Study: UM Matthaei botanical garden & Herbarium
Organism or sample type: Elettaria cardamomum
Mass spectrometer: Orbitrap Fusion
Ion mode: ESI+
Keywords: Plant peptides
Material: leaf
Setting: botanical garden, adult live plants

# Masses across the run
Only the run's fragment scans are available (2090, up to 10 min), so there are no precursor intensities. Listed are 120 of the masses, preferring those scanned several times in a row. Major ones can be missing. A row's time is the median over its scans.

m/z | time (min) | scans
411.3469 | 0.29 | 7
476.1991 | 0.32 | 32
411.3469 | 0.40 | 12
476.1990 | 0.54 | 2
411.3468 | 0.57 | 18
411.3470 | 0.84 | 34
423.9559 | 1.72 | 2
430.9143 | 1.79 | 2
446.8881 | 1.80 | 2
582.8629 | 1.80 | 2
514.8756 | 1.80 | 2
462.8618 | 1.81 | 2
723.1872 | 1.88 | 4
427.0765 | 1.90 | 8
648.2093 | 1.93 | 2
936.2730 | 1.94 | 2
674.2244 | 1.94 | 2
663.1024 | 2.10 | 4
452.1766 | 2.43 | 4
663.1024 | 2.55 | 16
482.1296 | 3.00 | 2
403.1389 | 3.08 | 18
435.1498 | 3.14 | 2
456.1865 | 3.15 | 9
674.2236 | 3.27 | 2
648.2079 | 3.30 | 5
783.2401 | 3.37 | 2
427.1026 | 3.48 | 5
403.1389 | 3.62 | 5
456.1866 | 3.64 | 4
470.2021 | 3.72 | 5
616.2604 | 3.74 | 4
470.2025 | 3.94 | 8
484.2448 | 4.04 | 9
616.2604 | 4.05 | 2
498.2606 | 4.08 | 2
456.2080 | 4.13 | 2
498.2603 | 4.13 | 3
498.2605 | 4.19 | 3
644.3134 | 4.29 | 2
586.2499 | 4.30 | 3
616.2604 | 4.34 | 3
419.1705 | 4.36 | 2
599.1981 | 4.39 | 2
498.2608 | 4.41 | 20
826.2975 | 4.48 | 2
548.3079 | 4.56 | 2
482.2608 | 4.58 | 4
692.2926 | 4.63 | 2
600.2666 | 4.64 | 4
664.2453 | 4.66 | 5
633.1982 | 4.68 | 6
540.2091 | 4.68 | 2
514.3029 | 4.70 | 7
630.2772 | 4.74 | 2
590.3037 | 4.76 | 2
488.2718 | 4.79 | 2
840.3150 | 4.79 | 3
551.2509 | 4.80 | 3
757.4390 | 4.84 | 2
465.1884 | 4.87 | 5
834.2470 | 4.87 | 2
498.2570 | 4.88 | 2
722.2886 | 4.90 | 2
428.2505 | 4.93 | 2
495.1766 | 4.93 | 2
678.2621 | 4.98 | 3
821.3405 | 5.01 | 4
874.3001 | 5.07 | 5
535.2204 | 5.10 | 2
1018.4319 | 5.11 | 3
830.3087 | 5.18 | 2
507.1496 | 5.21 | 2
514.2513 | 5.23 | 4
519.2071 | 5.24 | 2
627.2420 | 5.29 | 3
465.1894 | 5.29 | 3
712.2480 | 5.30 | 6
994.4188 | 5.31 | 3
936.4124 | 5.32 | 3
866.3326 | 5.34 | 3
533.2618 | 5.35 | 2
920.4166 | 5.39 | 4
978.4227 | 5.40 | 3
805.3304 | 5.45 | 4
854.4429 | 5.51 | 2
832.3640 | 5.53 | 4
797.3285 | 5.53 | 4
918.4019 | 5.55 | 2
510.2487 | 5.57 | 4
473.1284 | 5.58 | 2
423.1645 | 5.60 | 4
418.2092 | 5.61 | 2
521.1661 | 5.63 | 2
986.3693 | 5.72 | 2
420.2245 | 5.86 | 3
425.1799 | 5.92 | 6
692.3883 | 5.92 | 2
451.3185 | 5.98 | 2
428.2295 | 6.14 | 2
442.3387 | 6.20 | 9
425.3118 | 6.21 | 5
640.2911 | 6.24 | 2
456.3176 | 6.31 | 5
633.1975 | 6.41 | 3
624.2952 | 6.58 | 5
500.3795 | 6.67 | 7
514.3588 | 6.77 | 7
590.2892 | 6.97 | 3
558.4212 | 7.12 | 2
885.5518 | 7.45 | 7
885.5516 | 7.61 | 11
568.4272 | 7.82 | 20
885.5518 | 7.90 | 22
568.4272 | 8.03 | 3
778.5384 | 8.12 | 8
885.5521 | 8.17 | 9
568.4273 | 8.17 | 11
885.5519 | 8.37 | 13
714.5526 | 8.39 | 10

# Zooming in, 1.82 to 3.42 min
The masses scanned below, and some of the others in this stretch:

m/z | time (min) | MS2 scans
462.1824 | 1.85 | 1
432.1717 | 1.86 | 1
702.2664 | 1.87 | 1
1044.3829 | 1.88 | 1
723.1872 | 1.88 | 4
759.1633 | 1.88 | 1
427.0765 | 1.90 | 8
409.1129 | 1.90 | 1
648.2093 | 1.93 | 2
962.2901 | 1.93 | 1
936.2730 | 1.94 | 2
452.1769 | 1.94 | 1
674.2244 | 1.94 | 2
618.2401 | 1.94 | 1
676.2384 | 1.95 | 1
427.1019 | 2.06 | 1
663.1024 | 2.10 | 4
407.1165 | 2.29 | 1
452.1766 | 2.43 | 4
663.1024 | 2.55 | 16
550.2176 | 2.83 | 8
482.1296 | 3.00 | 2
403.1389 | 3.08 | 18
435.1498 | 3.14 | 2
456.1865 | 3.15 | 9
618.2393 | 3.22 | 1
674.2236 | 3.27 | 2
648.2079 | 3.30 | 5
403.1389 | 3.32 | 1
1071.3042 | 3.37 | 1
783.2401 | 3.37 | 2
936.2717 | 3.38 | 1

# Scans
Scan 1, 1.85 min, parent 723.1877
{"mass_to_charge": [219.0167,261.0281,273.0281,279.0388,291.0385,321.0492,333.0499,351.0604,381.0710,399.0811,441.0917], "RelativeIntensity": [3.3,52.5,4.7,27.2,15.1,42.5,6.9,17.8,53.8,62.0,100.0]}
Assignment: Best formula C23H38N4O20S as [M+H]+; not identified further.

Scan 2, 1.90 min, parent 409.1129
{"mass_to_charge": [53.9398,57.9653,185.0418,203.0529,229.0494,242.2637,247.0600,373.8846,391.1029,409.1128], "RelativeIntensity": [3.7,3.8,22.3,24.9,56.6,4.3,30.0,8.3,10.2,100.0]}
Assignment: Mass differences fit H2O to 391.1029, C6H10O5 to 247.0600, C6H12O6 to 229.0494.

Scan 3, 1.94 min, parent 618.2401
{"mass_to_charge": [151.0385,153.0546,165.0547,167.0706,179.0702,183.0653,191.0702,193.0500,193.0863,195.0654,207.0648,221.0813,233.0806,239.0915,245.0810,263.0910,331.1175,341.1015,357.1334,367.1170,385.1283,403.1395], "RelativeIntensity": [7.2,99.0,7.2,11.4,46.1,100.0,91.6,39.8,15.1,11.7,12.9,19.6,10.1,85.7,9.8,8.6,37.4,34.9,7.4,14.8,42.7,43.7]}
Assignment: Ion C27H40NO15+, likely [M+NH4]+ of C27H36O15; structure open. Estimated probability 0.99.
Peak assignments: 151.0385: C8H7O3+ | 153.0546: C8H9O3+ | 165.0547: C9H9O3+ | 167.0706: C9H11O3+ | 179.0702: C10H11O3+ | 183.0653: C9H11O4+ | 191.0702: C11H11O3+ | 193.0500: C10H9O4+ | 193.0863: C11H13O3+ | 195.0654: C10H11O4+ | 207.0648: C11H11O4+ | 221.0813: C12H13O4+ | 233.0806: C13H13O4+ | 239.0915: C12H15O5+ | 245.0810: C14H13O4+ | 263.0910: C14H15O5+ | 331.1175: C18H19O6+

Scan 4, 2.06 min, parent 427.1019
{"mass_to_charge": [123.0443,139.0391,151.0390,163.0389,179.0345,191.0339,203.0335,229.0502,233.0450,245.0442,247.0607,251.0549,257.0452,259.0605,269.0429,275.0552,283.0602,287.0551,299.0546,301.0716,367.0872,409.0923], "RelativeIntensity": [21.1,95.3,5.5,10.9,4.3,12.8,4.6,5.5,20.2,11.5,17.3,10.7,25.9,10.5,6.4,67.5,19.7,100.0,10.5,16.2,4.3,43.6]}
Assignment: Ion C22H19O9+, likely [M+H]+ of C22H18O9; structure open. Estimated probability 0.96.
Peak assignments: 123.0443: C7H7O2+ | 139.0391: C7H7O3+ | 151.0390: C8H7O3+ | 163.0389: C9H7O3+ | 179.0345: C9H7O4+ | 191.0339: C10H7O4+ | 203.0335: C11H7O4+ | 229.0502: C13H9O4+ loss of C9H10O5 | 233.0450: C12H9O5+ loss of C10H10O4 | 245.0442: C13H9O5+ loss of C9H10O4 | 247.0607: C13H11O5+ loss of C9H8O4 | 251.0549: C12H11O6+ loss of C10H8O3 | 257.0452: C14H9O5+ loss of C8H10O4 | 259.0605: C14H11O5+ loss of C8H8O4 | 275.0552: C14H11O6+ loss of C8H8O3 | 283.0602: C16H11O5+ loss of C6H8O4 | 287.0551: C15H11O6+ loss of C7H8O3 | 299.0546: C16H11O6+ loss of C6H8O3 | 301.0716: C16H13O6+ loss of C6H6O3 | 409.0923: C22H17O8+ loss of H2O

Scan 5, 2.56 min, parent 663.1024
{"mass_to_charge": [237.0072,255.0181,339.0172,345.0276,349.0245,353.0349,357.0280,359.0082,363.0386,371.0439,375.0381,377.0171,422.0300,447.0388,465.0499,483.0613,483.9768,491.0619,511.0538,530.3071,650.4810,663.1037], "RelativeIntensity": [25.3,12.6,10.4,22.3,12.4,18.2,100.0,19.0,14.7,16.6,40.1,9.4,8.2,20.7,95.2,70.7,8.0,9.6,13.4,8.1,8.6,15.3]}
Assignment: Ranked ion formulas (unconfirmed): C29H27O16S+, score 0.74. The first would be C29H26O16S as [M+H]+. If C29H27O16S+: peaks explained: 491.0619 C25H15O11+, 483.0613 C20H19O12S+, 377.0171 C13H13O11S+, 375.0381 C14H15O10S+, 371.0439 C15H15O9S+, 363.0386 C13H15O10S+, 357.0280 C14H13O9S+, 353.0349 C11H13O13+, 345.0276 C13H13O9S+, 339.0172 C14H11O8S+, 255.0181 C7H11O8S+, 237.0072 C7H9O7S+.

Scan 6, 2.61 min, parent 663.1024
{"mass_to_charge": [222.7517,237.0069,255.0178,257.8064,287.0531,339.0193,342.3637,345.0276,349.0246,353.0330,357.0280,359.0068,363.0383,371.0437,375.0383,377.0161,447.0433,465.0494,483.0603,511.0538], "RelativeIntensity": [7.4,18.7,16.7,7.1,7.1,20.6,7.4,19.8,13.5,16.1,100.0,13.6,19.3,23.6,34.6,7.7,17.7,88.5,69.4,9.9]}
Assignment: Ranked ion formulas (unconfirmed): C29H27O16S+, score 0.74. The first would be C29H26O16S as [M+H]+. If C29H27O16S+: assigned ions: 483.0603 C20H19O12S+, 375.0383 C14H15O10S+, 371.0437 C15H15O9S+, 363.0383 C13H15O10S+, 359.0068 C13H11O10S+, 357.0280 C14H13O9S+, 353.0330 C15H13O8S+, 345.0276 C13H13O9S+, 339.0193 C10H11O13+, 287.0531 C19H11OS+, 255.0178 C7H11O8S+, 237.0069 C7H9O7S+.

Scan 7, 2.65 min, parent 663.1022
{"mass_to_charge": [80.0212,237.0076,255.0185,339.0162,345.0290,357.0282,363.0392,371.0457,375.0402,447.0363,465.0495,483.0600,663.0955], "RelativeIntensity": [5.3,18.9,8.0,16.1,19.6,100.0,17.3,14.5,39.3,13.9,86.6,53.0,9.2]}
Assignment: Ranked ion formulas (unconfirmed): C29H27O16S+, score 0.89. The first would be C29H26O16S as [M+H]+. If C29H27O16S+: assigned ions: 483.0600 C20H19O12S+, 371.0457 C11H15O14+, 357.0282 C14H13O9S+, 339.0162 C14H11O8S+, 255.0185 C7H11O8S+, 237.0076 C7H9O7S+.

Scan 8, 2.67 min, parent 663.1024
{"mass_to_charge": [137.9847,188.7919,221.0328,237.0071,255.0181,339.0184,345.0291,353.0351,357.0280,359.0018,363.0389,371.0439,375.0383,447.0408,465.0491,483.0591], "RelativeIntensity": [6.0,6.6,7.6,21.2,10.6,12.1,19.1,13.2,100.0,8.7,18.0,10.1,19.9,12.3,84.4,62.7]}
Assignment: Ranked ion formulas (unconfirmed): C29H27O16S+, score 0.32.

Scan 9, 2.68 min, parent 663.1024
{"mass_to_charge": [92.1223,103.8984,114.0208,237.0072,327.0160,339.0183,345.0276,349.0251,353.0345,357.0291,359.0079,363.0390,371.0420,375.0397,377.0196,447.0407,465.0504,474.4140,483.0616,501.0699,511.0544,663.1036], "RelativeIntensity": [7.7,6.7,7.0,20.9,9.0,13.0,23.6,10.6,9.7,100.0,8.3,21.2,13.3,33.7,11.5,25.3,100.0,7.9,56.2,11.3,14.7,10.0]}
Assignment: Ranked ion formulas (unconfirmed): C29H27O16S+, score 0.80. The first would be C29H26O16S as [M+H]+. If C29H27O16S+: fragment formulas: 511.0544 C21H19O13S+, 501.0699 C20H21O13S+, 483.0616 C20H19O12S+, 345.0276 C13H13O9S+, 327.0160 C13H11O8S+, 237.0072 C7H9O7S+.

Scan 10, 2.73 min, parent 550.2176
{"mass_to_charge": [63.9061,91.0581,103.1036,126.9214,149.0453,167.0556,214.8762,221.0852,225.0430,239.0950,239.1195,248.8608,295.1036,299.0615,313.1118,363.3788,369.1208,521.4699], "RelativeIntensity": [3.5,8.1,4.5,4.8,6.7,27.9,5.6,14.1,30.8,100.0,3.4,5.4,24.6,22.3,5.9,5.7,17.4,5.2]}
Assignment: Reads as siloxane background ion. Estimated probability 0.95.

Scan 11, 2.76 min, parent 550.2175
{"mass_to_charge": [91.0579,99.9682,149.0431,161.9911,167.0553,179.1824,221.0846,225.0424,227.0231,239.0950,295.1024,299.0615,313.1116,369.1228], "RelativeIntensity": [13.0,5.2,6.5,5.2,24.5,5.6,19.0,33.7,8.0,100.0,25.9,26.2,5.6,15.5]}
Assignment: Reads as siloxane background ion. Estimated probability 0.95.

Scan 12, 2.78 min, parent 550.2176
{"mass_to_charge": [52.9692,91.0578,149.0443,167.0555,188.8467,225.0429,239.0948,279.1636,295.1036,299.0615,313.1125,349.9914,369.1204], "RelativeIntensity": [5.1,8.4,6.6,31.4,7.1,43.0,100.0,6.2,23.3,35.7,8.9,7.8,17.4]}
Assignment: Reads as siloxane background ion. Estimated probability 0.95.

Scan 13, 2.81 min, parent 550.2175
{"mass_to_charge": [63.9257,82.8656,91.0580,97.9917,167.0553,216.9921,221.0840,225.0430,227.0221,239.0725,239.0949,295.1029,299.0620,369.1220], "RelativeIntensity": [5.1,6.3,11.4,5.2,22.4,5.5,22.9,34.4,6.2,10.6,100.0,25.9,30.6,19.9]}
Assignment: Reads as siloxane background ion. Estimated probability 0.95.

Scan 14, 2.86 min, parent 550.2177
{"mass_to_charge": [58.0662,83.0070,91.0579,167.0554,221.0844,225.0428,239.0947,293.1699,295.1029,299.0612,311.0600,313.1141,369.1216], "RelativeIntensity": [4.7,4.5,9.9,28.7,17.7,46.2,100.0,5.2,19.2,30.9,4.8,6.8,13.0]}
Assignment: Reads as siloxane background ion. Estimated probability 0.95.

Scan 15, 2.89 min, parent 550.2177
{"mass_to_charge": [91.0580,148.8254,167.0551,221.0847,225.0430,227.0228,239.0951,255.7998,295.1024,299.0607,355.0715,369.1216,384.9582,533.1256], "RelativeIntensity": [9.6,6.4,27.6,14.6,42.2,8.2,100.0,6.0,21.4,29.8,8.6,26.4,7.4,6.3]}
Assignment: Reads as siloxane background ion. Estimated probability 0.95.

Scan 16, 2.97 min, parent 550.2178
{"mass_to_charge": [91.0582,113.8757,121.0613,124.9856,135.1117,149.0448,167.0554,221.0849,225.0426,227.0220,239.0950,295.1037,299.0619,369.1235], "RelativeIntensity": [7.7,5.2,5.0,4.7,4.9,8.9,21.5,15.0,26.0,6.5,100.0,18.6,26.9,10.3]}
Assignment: Reads as siloxane background ion. Estimated probability 0.95.

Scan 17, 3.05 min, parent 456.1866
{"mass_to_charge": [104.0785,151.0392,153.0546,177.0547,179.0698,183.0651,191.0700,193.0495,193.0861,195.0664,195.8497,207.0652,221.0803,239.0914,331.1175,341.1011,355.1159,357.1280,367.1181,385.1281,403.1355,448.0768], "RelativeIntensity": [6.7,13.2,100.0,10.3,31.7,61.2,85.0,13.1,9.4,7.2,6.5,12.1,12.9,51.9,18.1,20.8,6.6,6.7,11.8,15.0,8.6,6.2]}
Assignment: Ion C21H30NO10+, likely [M+NH4]+ of C21H26O10; structure open. Estimated probability 0.99.
Peak assignments: 151.0392: C8H7O3+ | 153.0546: C8H9O3+ | 177.0547: C10H9O3+ | 179.0698: C10H11O3+ | 183.0651: C9H11O4+ | 191.0700: C11H11O3+ | 193.0495: C10H9O4+ | 193.0861: C11H13O3+ | 195.0664: C10H11O4+ | 207.0652: C11H11O4+ | 221.0803: C12H13O4+ | 239.0914: C12H15O5+ | 331.1175: C18H19O6+ | 341.1011: C19H17O6+ | 367.1181: C21H19O6+ | 385.1281: C21H21O7+

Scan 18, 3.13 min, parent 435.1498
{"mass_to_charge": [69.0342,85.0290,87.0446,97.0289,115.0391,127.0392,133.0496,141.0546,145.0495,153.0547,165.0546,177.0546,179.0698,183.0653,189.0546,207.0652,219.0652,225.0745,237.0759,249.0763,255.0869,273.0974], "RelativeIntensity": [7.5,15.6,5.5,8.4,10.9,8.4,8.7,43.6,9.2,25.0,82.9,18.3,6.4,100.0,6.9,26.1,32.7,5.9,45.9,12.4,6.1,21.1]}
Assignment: [M+H]+ of C18H26O12; a weak lead is COc1cc(O)c(C2OC(CO)C(O)C(O)C2OC2OCC(O)(CO)C2O)c(O)c1 or something close to it. Estimated probability 0.51. Likely class: Organooxygen compounds.
Peak assignments: 69.0342: C4H5O+ | 85.0290: C4H5O2+ | 87.0446: C4H7O2+ | 97.0289: C5H5O2+ | 115.0391: C5H7O3+ | 127.0392: C6H7O3+ | 133.0496: C5H9O4+ | 141.0546: C7H9O3+ | 145.0495: C6H9O4+ | 153.0547: C8H9O3+ | 165.0546: C9H9O3+ | 177.0546: C10H9O3+ | 179.0698: C10H11O3+ | 183.0653: C9H11O4+ | 189.0546: C11H9O3+ | 207.0652: C11H11O4+ | 219.0652: C12H11O4+ | 237.0759: C12H13O5+ loss of C6H14O7 | 255.0869: C12H15O6+ loss of C6H12O6 | 273.0974: C12H17O7+ loss of C6H10O5
Candidates for C18H26O12 [M+H]+, with the chance of each: COc1cc(O)c(C2OC(CO)C(O)C(O)C2OC2OCC(O)(CO)C2O)c(O)c1 (41%) | not listed (59%)

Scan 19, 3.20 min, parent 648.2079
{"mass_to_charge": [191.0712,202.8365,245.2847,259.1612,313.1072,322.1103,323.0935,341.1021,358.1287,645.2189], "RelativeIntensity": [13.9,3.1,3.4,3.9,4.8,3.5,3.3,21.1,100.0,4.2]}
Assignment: Ion C34H34NO12+, likely [M+H]+ of C34H33NO12; structure open. Estimated probability 0.72.
Peak assignments: 191.0712: C11H11O3+ | 313.1072: C18H17O5+ | 341.1021: C19H17O6+ | 358.1287: C19H20NO6+

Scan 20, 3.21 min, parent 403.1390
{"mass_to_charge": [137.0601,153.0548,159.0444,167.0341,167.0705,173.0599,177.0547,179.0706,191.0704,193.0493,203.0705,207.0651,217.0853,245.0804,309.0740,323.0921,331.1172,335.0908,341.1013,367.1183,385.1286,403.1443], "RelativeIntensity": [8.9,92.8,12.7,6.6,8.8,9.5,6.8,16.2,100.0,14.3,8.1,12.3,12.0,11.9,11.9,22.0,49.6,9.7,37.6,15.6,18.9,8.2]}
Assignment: Appears at about the same time as scan 17, and the two masses fit one molecule, C21H26O10, as [M+NH4]+ there and [M+H-2H2O]+ here. That would make the ion C21H23O8+.
Peak assignments: 137.0601: C8H9O2+ | 153.0548: C8H9O3+ | 159.0444: C10H7O2+ | 167.0341: C8H7O4+ | 167.0705: C9H11O3+ | 173.0599: C11H9O2+ | 177.0547: C10H9O3+ | 179.0706: C10H11O3+ | 191.0704: C11H11O3+ | 193.0493: C10H9O4+ | 203.0705: C12H11O3+ | 207.0651: C11H11O4+ loss of C10H12O4 | 217.0853: C13H13O3+ loss of C8H10O5 | 245.0804: C14H13O4+ loss of C7H10O4 | 323.0921: C19H15O5+ | 331.1172: C18H19O6+ loss of C3H4O2 | 335.0908: C20H15O5+ | 341.1013: C19H17O6+ loss of C2H6O2 | 367.1183: C21H19O6+ loss of 2 H2O | 385.1286: C21H21O7+ loss of H2O

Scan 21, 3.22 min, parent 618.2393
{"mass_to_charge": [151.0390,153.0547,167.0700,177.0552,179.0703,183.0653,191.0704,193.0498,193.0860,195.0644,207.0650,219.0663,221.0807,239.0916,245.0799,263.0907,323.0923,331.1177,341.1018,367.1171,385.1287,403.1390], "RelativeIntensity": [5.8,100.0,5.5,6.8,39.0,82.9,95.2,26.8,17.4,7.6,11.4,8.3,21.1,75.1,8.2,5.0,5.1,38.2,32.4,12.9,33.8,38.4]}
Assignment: Ion C27H40NO15+, likely [M+NH4]+ of C27H36O15; structure open. Estimated probability 0.99.
Peak assignments: 151.0390: C8H7O3+ | 153.0547: C8H9O3+ | 167.0700: C9H11O3+ | 177.0552: C10H9O3+ | 179.0703: C10H11O3+ | 183.0653: C9H11O4+ | 191.0704: C11H11O3+ | 193.0498: C10H9O4+ | 193.0860: C11H13O3+ | 195.0644: C10H11O4+ | 207.0650: C11H11O4+ | 219.0663: C12H11O4+ | 221.0807: C12H13O4+ | 239.0916: C12H15O5+ | 245.0799: C14H13O4+ | 263.0907: C14H15O5+ | 323.0923: C19H15O5+ | 331.1177: C18H19O6+

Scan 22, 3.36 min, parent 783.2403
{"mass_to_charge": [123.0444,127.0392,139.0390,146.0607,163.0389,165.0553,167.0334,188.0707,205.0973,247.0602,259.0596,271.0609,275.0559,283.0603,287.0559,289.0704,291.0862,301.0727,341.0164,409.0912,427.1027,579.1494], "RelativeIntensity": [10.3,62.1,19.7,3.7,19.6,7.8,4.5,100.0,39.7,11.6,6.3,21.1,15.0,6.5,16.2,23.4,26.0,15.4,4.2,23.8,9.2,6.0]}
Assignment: Best ion formula, uncertain: C41H39N2O14+. Estimated probability 0.68.
Peak assignments: 123.0444: C7H7O2+ | 127.0392: C6H7O3+ | 139.0390: C7H7O3+ | 163.0389: C9H7O3+ | 165.0553: C9H9O3+ | 167.0334: C8H7O4+ | 188.0707: C11H10NO2+ | 205.0973: C11H13N2O2+ | 247.0602: C13H11O5+ | 259.0596: C14H11O5+ | 271.0609: C15H11O5+ | 275.0559: C14H11O6+ | 283.0603: C16H11O5+ | 287.0559: C15H11O6+ | 289.0704: C15H13O6+ | 291.0862: C15H15O6+ | 301.0727: C19H11NO3+• | 409.0912: C22H17O8+ | 427.1027: C22H19O9+ | 579.1494: C30H27O12+

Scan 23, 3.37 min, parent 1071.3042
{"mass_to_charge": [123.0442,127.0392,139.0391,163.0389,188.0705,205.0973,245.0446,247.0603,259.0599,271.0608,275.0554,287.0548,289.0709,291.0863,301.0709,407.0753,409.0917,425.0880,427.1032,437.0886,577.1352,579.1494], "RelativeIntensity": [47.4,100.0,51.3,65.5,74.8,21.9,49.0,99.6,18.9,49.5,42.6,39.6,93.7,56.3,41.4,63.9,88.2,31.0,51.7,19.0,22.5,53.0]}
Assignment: Fragments with one fitting formula: 139.0391 C7H7O3+, 127.0392 C6H7O3+, 123.0442 C7H7O2+.

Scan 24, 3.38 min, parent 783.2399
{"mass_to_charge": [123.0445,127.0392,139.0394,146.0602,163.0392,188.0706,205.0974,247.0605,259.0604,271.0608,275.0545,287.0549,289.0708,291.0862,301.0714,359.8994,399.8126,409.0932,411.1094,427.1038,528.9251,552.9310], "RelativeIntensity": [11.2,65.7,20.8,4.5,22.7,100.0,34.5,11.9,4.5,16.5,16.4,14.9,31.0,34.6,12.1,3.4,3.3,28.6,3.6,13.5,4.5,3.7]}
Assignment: Best ion formula, uncertain: C41H39N2O14+. Estimated probability 0.68.
Peak assignments: 123.0445: C7H7O2+ | 127.0392: C6H7O3+ | 139.0394: C7H7O3+ | 146.0602: C9H8NO+ | 163.0392: C9H7O3+ | 188.0706: C11H10NO2+ | 205.0974: C11H13N2O2+ | 247.0605: C13H11O5+ | 259.0604: C14H11O5+ | 271.0608: C15H11O5+ | 275.0545: C14H11O6+ | 287.0549: C15H11O6+ | 289.0708: C15H13O6+ | 291.0862: C15H15O6+ | 301.0714: C16H13O6+ | 409.0932: C22H17O8+ | 427.1038: C22H19O9+

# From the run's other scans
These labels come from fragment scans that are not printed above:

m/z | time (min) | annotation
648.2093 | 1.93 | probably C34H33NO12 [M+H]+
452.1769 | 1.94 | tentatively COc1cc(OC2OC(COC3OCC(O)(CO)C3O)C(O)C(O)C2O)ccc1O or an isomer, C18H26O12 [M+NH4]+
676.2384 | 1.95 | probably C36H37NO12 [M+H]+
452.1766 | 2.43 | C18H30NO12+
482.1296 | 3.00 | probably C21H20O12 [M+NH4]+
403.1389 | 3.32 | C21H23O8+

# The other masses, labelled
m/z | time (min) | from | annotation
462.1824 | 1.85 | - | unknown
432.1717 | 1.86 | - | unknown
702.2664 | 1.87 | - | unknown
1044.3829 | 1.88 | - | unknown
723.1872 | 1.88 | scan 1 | probably C23H38N4O20S [M+H]+
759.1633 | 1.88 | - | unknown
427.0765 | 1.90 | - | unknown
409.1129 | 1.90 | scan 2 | unknown
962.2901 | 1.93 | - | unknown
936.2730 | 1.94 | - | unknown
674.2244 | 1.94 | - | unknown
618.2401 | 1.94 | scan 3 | probably C27H36O15 [M+NH4]+
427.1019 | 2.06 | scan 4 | probably C22H18O9 [M+H]+
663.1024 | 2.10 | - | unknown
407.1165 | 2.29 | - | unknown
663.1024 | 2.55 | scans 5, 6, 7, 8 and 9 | unknown
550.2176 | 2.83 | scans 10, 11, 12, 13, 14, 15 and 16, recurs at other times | probably a siloxane background ion (perhaps background, or a peak's tail)
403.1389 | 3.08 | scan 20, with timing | probably [M+H-2H2O]+ of the molecule that gives 456.1865 (C21H26O10)
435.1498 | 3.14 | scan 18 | tentatively COc1cc(O)c(C2OC(CO)C(O)C(O)C2OC2OCC(O)(CO)C2O)c(O)c1 or an isomer, C18H26O12 [M+H]+
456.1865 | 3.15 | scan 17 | probably C21H26O10 [M+NH4]+
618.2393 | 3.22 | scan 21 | probably C27H36O15 [M+NH4]+
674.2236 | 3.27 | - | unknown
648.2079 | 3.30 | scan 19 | probably C34H33NO12 [M+H]+
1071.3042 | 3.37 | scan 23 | unknown
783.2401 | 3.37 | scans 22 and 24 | tentatively C41H39N2O14+
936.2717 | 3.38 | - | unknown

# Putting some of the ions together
- At 3.15 min, 2 masses probably come from one molecule, C21H26O10: 456.1865 [M+NH4]+ and 403.1389 [M+H-2H2O]+.